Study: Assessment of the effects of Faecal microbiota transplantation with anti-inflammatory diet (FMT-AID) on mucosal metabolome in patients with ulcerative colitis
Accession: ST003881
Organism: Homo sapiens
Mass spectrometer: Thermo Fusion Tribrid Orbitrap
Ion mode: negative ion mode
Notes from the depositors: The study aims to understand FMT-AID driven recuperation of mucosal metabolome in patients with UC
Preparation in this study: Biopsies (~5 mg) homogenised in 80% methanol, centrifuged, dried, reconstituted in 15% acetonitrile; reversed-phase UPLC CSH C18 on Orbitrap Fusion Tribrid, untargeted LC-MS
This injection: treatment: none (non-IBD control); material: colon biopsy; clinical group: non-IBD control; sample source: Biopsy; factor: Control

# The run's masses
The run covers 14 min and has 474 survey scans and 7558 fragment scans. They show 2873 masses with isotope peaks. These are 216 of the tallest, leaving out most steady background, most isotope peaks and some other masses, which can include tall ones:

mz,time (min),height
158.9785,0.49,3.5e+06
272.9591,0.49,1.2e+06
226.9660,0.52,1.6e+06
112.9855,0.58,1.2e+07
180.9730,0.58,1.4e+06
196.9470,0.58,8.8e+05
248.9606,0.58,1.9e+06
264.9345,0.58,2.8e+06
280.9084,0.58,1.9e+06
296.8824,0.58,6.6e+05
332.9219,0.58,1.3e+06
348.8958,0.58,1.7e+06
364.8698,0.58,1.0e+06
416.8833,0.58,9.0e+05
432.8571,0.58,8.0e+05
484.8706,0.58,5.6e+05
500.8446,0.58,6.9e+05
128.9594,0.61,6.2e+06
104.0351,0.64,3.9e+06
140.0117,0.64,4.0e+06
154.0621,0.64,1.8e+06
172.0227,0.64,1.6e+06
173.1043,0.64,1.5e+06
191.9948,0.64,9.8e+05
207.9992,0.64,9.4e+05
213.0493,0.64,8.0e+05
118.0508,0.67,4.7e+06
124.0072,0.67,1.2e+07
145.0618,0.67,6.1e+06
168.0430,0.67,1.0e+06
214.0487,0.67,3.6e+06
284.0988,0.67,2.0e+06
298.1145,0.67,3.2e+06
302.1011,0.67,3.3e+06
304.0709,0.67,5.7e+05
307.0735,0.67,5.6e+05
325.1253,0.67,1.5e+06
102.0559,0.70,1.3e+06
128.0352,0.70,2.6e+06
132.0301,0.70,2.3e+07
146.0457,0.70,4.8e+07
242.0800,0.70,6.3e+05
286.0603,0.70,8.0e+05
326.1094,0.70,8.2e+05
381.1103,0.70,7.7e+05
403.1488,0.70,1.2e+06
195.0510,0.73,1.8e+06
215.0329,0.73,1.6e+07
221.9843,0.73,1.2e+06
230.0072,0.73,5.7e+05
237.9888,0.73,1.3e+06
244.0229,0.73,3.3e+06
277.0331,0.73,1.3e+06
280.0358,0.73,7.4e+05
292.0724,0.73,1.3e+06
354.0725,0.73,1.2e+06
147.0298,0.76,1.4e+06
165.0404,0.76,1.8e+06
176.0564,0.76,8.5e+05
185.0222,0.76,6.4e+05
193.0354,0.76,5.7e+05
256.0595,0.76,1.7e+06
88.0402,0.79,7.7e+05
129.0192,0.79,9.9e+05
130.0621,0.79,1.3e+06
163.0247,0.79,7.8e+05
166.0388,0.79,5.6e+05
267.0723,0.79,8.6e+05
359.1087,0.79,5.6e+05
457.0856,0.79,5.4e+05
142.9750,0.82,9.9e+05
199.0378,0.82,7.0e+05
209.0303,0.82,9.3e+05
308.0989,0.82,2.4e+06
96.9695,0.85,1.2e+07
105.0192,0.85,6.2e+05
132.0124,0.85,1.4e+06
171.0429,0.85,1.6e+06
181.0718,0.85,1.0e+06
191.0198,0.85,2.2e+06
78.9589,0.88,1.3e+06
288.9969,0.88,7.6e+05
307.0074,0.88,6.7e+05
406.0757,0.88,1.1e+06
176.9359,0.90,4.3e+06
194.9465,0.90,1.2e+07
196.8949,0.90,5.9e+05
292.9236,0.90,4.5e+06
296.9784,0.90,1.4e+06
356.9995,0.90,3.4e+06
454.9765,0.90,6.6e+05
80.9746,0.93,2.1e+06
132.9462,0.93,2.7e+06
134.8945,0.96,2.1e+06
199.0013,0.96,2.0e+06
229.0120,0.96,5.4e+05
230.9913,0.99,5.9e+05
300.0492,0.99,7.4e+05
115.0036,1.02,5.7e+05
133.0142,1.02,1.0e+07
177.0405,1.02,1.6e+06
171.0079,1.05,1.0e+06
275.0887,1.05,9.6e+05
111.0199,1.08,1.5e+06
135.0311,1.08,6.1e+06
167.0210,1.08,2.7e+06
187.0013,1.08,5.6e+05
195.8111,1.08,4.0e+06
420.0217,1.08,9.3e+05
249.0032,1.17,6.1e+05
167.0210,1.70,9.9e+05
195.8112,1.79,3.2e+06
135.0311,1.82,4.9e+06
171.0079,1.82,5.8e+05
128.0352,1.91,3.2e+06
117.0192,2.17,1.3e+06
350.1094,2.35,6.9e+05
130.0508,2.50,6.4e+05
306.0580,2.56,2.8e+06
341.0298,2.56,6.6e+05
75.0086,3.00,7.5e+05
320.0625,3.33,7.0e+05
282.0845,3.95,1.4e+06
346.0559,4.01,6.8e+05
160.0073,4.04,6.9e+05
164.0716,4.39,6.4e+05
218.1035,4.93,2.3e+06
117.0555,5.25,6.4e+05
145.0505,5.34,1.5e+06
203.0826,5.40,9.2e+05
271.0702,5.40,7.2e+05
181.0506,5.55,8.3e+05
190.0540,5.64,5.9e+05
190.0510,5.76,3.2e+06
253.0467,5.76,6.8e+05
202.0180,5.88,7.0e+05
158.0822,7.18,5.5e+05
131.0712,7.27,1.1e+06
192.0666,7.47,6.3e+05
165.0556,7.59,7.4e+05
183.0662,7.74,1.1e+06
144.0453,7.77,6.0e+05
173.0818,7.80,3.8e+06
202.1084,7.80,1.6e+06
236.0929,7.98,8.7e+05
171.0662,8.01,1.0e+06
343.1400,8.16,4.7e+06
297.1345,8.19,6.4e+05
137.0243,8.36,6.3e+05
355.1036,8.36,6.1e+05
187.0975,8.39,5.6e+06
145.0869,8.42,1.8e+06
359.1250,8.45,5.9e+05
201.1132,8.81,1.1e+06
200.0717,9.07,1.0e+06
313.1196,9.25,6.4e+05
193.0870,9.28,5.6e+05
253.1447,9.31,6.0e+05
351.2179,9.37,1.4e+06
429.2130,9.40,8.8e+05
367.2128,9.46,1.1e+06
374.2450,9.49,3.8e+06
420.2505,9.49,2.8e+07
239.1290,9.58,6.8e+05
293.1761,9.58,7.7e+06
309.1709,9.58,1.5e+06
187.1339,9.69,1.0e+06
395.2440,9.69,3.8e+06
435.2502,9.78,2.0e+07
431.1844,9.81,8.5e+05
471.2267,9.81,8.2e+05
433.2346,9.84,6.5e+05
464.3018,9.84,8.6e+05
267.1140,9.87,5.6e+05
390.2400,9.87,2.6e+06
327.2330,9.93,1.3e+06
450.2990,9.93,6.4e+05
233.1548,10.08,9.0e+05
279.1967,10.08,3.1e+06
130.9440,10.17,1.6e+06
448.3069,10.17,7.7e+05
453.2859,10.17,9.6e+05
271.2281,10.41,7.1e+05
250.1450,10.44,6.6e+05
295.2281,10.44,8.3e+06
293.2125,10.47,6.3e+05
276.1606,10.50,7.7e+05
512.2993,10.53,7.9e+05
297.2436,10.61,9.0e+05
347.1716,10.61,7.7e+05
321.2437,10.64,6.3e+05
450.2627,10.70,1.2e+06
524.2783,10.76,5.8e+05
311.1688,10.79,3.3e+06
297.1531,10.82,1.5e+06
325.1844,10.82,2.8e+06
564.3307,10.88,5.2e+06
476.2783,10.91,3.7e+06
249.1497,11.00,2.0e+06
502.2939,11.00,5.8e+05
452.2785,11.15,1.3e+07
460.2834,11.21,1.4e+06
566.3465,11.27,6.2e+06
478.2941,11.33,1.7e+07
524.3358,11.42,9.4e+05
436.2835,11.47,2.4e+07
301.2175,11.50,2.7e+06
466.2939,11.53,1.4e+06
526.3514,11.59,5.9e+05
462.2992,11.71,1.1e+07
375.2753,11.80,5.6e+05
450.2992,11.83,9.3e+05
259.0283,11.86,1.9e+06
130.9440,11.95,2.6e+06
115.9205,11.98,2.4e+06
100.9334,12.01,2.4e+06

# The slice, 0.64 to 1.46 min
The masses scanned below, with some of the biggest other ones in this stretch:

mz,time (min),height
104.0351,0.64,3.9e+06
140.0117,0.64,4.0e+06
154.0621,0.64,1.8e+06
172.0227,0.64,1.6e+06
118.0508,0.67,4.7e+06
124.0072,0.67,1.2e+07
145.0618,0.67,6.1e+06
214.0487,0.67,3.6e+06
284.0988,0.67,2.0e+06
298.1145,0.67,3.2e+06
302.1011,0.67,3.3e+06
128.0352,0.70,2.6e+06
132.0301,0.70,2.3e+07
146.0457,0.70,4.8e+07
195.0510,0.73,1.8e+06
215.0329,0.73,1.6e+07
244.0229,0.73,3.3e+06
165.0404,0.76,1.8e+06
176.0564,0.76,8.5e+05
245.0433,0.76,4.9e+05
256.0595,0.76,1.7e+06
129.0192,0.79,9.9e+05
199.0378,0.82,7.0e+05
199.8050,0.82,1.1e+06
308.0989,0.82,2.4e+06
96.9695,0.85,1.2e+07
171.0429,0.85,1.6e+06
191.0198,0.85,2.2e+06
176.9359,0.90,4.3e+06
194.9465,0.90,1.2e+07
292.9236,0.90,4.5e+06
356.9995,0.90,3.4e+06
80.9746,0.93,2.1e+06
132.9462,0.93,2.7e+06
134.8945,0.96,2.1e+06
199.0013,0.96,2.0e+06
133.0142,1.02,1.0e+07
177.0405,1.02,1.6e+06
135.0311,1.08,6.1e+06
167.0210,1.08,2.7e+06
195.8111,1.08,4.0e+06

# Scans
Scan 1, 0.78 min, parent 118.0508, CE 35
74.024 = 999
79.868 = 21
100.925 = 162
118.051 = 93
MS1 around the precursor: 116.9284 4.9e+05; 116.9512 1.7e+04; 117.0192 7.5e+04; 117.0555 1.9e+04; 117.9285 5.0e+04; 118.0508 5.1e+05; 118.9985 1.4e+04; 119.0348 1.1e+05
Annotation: Ion C4H8NO3-, likely [M-H]- of C4H9NO3; structure open.
Peak formulas, by exact mass: 74.024 = C2H4NO2- (C2H4O lost) | 118.051 = C4H8NO3- precursor
Possible structures for C4H9NO3 [M-H]- (probability): threonine, CC(O)C(N)C(=O)O, p=0.30 | something else, p=0.70

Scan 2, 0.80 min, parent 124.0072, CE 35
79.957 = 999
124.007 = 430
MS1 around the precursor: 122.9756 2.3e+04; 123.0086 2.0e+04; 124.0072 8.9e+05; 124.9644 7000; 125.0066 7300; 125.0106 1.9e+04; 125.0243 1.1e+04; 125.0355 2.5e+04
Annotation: [M-H]- of C2H7NO3S, probably Taurine, NCCS(=O)(=O)O. A better scan would help confirm this.
Possible structures for C2H7NO3S [M-H]- (probability): Taurine, NCCS(=O)(=O)O, p=0.87 | something else, p=0.13

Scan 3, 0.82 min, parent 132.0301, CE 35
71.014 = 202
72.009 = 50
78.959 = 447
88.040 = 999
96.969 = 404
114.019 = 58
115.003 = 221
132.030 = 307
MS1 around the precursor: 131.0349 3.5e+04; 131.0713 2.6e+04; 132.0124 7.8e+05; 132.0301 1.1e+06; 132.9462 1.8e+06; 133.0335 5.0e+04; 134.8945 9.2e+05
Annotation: [M-H]- of C4H7NO4; best candidate, uncertain: Aspartic acid, NC(CC(=O)O)C(=O)O. Class: Carboxylic acids and derivatives.
Peak formulas, by exact mass: 71.014 = C3H3O2- (CH3NO2 lost) | 72.009 = C2H2NO2- (C2H4O2 lost) | 88.040 = C3H6NO2- (CO2 lost) | 114.019 = C4H4NO3- (H2O lost) | 115.003 = C4H3O4- (NH3 lost) | 132.030 = C4H6NO4- precursor
Possible structures for C4H7NO4 [M-H]- (probability): Aspartic acid, NC(CC(=O)O)C(=O)O, p=0.66 | something else, p=0.34

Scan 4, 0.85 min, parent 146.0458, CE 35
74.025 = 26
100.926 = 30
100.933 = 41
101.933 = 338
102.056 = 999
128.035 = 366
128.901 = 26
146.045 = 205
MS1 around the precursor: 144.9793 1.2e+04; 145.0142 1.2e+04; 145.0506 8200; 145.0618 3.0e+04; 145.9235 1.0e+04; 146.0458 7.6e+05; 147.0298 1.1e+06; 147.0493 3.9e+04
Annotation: [M-H]- of C5H9NO4; best candidate, uncertain: glutamic acid, NC(CCC(=O)O)C(=O)O. Class: Carboxylic acids and derivatives.
Peak formulas, by exact mass: 102.056 = C4H8NO2- (CO2 lost) | 128.035 = C5H6NO3- (H2O lost) | 146.045 = C5H8NO4- precursor
Possible structures for C5H9NO4 [M-H]- (probability): glutamic acid, NC(CCC(=O)O)C(=O)O, p=0.61 | something else, p=0.39

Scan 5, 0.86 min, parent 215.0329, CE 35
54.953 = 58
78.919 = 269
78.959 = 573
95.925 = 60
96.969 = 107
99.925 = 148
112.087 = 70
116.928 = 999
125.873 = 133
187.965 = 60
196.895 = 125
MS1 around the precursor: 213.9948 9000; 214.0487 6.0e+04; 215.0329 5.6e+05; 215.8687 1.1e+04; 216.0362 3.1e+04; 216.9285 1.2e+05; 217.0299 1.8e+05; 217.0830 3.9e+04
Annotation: Best ion formula, uncertain: C5H12O7P-. Some main peaks are unassigned, so the spectrum may be mixed.

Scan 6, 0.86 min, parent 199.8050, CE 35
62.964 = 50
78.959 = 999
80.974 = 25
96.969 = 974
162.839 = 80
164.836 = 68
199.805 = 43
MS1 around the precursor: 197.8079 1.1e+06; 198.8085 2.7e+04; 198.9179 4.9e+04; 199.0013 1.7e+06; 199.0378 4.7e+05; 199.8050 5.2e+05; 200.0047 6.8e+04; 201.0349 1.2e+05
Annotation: Reads as inorganic or metal-containing ion.

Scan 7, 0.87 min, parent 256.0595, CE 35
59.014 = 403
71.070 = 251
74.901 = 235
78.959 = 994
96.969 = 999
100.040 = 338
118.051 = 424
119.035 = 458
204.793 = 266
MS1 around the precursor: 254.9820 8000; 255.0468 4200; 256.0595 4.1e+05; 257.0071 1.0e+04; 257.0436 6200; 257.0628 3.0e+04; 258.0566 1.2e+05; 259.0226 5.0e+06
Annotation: [M+Cl]- of C8H15NO6; probably N-acetylglucosamine, CC(=O)NC1C(O)OC(CO)C(O)C1O or a near isomer. A better scan would help confirm this.
Peak formulas, by exact mass: 59.014 = C2H3O2- | 78.959 = CClO2- | 96.969 = CH2ClO3- | 100.040 = C4H6NO2- | 118.051 = C4H8NO3- | 119.035 = C4H7O4-
Possible structures for C8H15NO6 [M+Cl]- (probability): N-acetylglucosamine, CC(=O)NC1C(O)OC(CO)C(O)C1O, p=0.30 | something else, p=0.70

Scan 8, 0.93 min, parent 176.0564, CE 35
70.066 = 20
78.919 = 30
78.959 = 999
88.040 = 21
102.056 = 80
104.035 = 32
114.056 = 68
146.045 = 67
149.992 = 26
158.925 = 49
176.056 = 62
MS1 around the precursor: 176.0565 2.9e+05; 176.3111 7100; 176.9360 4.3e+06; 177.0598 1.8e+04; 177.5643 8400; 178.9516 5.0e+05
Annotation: Composition C6H10NO5-; not identified further. Some main peaks are unassigned, so the spectrum may be mixed.

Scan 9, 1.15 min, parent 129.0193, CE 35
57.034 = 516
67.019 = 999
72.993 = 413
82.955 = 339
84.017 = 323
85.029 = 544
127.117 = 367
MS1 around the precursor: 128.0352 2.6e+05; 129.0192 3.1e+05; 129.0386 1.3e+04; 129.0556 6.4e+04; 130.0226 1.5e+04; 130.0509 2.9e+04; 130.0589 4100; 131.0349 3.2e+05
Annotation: Composition C5H5O4-; not identified further.
Peak formulas, by exact mass: 57.034 = C3H5O- (C2O3 lost) | 67.019 = C4H3O- (CH2O3 lost) | 72.993 = C2HO3- (C3H4O lost) | 85.029 = C4H5O2- (CO2 lost)

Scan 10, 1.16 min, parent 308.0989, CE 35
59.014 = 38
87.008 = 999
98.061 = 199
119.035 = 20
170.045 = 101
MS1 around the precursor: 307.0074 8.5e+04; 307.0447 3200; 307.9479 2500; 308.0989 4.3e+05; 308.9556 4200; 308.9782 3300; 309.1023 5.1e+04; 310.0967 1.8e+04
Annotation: Neutral formula C11H19NO9 ([M-H]-); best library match N-acetylneuraminate, SMILES CC(=O)NC1C(O)CC(O)(C(=O)O)OC1C(O)C(O)CO. The isomer Aceneuramic acid (CC(=O)NC(C(O)CC(=O)C(=O)O)C(O)C(O)C(O)CO) fits about as well. Class: Organooxygen compounds.
Peak formulas, by exact mass: 59.014 = C2H3O2- | 87.008 = C3H3O3- | 98.061 = C5H8NO- | 119.035 = C4H7O4- | 170.045 = C7H8NO4-

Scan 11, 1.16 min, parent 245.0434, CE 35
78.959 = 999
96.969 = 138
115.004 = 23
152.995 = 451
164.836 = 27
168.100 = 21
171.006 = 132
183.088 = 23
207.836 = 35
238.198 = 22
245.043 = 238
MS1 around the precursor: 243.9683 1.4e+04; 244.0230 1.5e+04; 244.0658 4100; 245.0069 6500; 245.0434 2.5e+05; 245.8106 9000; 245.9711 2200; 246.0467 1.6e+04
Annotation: Composition C6H14O8P-; not identified further.
Peak formulas, by exact mass: 78.959 = O3P- | 96.969 = H2O4P- | 152.995 = C3H6O5P- (C3H8O3 lost) | 171.006 = C3H8O6P- (C3H6O2 lost) | 245.043 = C6H14O8P- precursor

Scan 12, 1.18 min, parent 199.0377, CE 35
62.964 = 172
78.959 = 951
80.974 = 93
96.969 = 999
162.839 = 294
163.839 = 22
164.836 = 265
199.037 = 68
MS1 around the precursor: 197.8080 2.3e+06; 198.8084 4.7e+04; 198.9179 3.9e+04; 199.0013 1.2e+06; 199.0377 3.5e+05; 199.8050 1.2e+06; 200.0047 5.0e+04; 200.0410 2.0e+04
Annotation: Composition C5H12O6P-; not identified further.
Peak formulas, by exact mass: 78.959 = O3P- | 80.974 = H2O3P- | 96.969 = H2O4P- | 199.037 = C5H12O6P- precursor
Possible structures for C5H13O6P [M-H]- (probability): OCC(CO)(CO)COP(O)O, p=0.18 | [(2R,3S)-2,3,4-trihydroxypentyl] dihydrogen phosphite, CC(O)C(O)C(O)COP(O)O, p=0.06 | something else, p=0.76

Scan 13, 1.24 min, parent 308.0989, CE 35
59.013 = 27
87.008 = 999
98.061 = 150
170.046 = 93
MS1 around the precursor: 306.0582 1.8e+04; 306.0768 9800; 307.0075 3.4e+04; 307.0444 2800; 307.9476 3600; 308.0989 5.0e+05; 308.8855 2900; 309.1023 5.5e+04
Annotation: [M-H]- of N-acetylneuraminate (C11H19NO9); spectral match. CC(=O)NC1C(O)CC(O)(C(=O)O)OC1C(O)C(O)CO Alternative with the same formula: Aceneuramic acid (CC(=O)NC(C(O)CC(=O)C(=O)O)C(O)C(O)C(O)CO). (Organooxygen compounds).
Peak formulas, by exact mass: 59.013 = C2H3O2- | 87.008 = C3H3O3- | 98.061 = C5H8NO- | 170.046 = C7H8NO4-

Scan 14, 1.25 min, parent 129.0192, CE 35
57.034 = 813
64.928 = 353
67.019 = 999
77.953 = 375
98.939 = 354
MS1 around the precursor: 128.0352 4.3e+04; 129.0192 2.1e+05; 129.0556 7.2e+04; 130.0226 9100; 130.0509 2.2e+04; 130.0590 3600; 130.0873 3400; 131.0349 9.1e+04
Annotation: Composition C5H5O4-; not identified further.
Peak formulas, by exact mass: 57.034 = C3H5O- (C2O3 lost) | 67.019 = C4H3O- (CH2O3 lost)

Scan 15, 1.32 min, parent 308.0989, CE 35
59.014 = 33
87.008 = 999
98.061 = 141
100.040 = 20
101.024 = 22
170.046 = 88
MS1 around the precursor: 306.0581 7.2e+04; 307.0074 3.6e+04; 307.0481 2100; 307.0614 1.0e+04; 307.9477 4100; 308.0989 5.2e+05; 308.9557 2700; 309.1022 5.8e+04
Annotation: Level 2: N-acetylneuraminate | C11H19NO9 | [M-H]- | CC(=O)NC1C(O)CC(O)(C(=O)O)OC1C(O)C(O)CO The isomer Aceneuramic acid (CC(=O)NC(C(O)CC(=O)C(=O)O)C(O)C(O)C(O)CO) fits about as well. Belongs to Organic oxygen compounds / Organooxygen compounds.
Peak formulas, by exact mass: 59.014 = C2H3O2- | 87.008 = C3H3O3- | 98.061 = C5H8NO- | 100.040 = C4H6NO2- | 101.024 = C4H5O3- | 170.046 = C7H8NO4-

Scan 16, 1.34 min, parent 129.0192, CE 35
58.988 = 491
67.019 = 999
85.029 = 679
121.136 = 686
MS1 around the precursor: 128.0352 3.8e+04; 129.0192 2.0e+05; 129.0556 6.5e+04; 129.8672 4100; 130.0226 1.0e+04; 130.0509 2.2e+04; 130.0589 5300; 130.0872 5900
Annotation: Composition C5H5O4-; not identified further.
Peak formulas, by exact mass: 67.019 = C4H3O- (CH2O3 lost) | 85.029 = C4H5O2- (CO2 lost)

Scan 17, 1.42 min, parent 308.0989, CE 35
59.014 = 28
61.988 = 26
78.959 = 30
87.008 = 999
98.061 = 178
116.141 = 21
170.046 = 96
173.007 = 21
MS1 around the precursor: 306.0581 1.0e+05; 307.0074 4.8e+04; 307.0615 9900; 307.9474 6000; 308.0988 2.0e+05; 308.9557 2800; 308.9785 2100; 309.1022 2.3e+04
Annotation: [M-H]- of C11H19NO9; probably N-acetylneuraminate, CC(=O)NC1C(O)CC(O)(C(=O)O)OC1C(O)C(O)CO or a near isomer. Class: Organooxygen compounds.
Peak formulas, by exact mass: 87.008 = C3H3O3- | 98.061 = C5H8NO- | 170.046 = C7H8NO4-
Possible structures for C11H19NO9 [M-H]- (probability): N-acetylneuraminate, CC(=O)NC1C(O)CC(O)(C(=O)O)OC1C(O)C(O)CO, p=0.39 | Aceneuramic acid, CC(=O)NC(C(O)CC(=O)C(=O)O)C(O)C(O)C(O)CO, p=0.08 | something else, p=0.53

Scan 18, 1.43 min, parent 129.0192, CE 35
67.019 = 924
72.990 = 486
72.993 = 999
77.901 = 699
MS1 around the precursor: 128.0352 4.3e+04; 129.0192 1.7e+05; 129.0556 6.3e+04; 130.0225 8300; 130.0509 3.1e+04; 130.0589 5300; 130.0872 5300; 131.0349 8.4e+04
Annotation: Composition C5H5O4-; not identified further.
Peak formulas, by exact mass: 67.019 = C4H3O- (CH2O3 lost) | 72.993 = C2HO3- (C3H4O lost)

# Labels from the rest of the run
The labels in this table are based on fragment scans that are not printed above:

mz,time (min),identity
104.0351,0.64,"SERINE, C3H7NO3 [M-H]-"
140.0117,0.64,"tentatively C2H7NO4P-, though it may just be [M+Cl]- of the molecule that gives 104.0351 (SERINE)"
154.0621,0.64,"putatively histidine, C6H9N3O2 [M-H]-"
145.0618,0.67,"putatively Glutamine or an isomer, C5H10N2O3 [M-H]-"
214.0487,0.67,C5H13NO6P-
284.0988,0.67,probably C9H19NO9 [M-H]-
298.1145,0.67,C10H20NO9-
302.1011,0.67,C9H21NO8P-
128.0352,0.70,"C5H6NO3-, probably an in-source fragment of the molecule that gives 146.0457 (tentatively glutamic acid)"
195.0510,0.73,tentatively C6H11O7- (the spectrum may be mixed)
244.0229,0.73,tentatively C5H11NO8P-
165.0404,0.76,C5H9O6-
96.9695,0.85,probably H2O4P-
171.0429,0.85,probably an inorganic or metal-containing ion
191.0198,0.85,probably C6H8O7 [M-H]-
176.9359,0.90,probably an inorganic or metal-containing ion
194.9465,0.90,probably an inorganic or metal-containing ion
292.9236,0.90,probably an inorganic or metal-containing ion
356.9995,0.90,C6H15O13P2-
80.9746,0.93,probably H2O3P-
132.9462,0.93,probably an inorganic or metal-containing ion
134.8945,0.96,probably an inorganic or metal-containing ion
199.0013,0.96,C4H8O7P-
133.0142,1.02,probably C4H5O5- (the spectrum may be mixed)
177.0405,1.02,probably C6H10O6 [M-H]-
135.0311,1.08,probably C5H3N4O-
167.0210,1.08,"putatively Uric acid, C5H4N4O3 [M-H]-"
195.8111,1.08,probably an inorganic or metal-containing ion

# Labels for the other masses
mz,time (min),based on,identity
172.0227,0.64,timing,probably [M-H+HCOONa]- of the molecule that gives 104.0351 (SERINE)
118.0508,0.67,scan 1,probably C4H9NO3 [M-H]-
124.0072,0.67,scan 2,"likely Taurine, C2H7NO3S [M-H]-"
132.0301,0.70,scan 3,"tentatively Aspartic acid, C4H7NO4 [M-H]-"
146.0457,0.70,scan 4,"tentatively glutamic acid, C5H9NO4 [M-H]-"
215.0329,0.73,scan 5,tentatively C5H12O7P- (the spectrum may be mixed)
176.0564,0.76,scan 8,probably C6H10NO5- (the spectrum may be mixed)
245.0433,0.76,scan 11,C6H14O8P-
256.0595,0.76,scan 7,"likely N-acetylglucosamine or an isomer, C8H15NO6 [M+Cl]-"
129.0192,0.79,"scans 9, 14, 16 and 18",C5H5O4-
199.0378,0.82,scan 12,C5H12O6P-
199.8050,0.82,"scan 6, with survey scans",probably an isotope peak of 197.8079
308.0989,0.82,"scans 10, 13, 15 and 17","putatively N-acetylneuraminate or an isomer, C11H19NO9 [M-H]-"

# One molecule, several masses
- At 0.64 min, 2 masses probably come from one molecule, SERINE (C3H7NO3): 104.0351 [M-H]- and 172.0227 [M-H+HCOONa]-.
- At 0.70 min, 2 masses probably come from one molecule, tentatively glutamic acid (C5H9NO4): 146.0457 [M-H]- and 128.0352 fragment.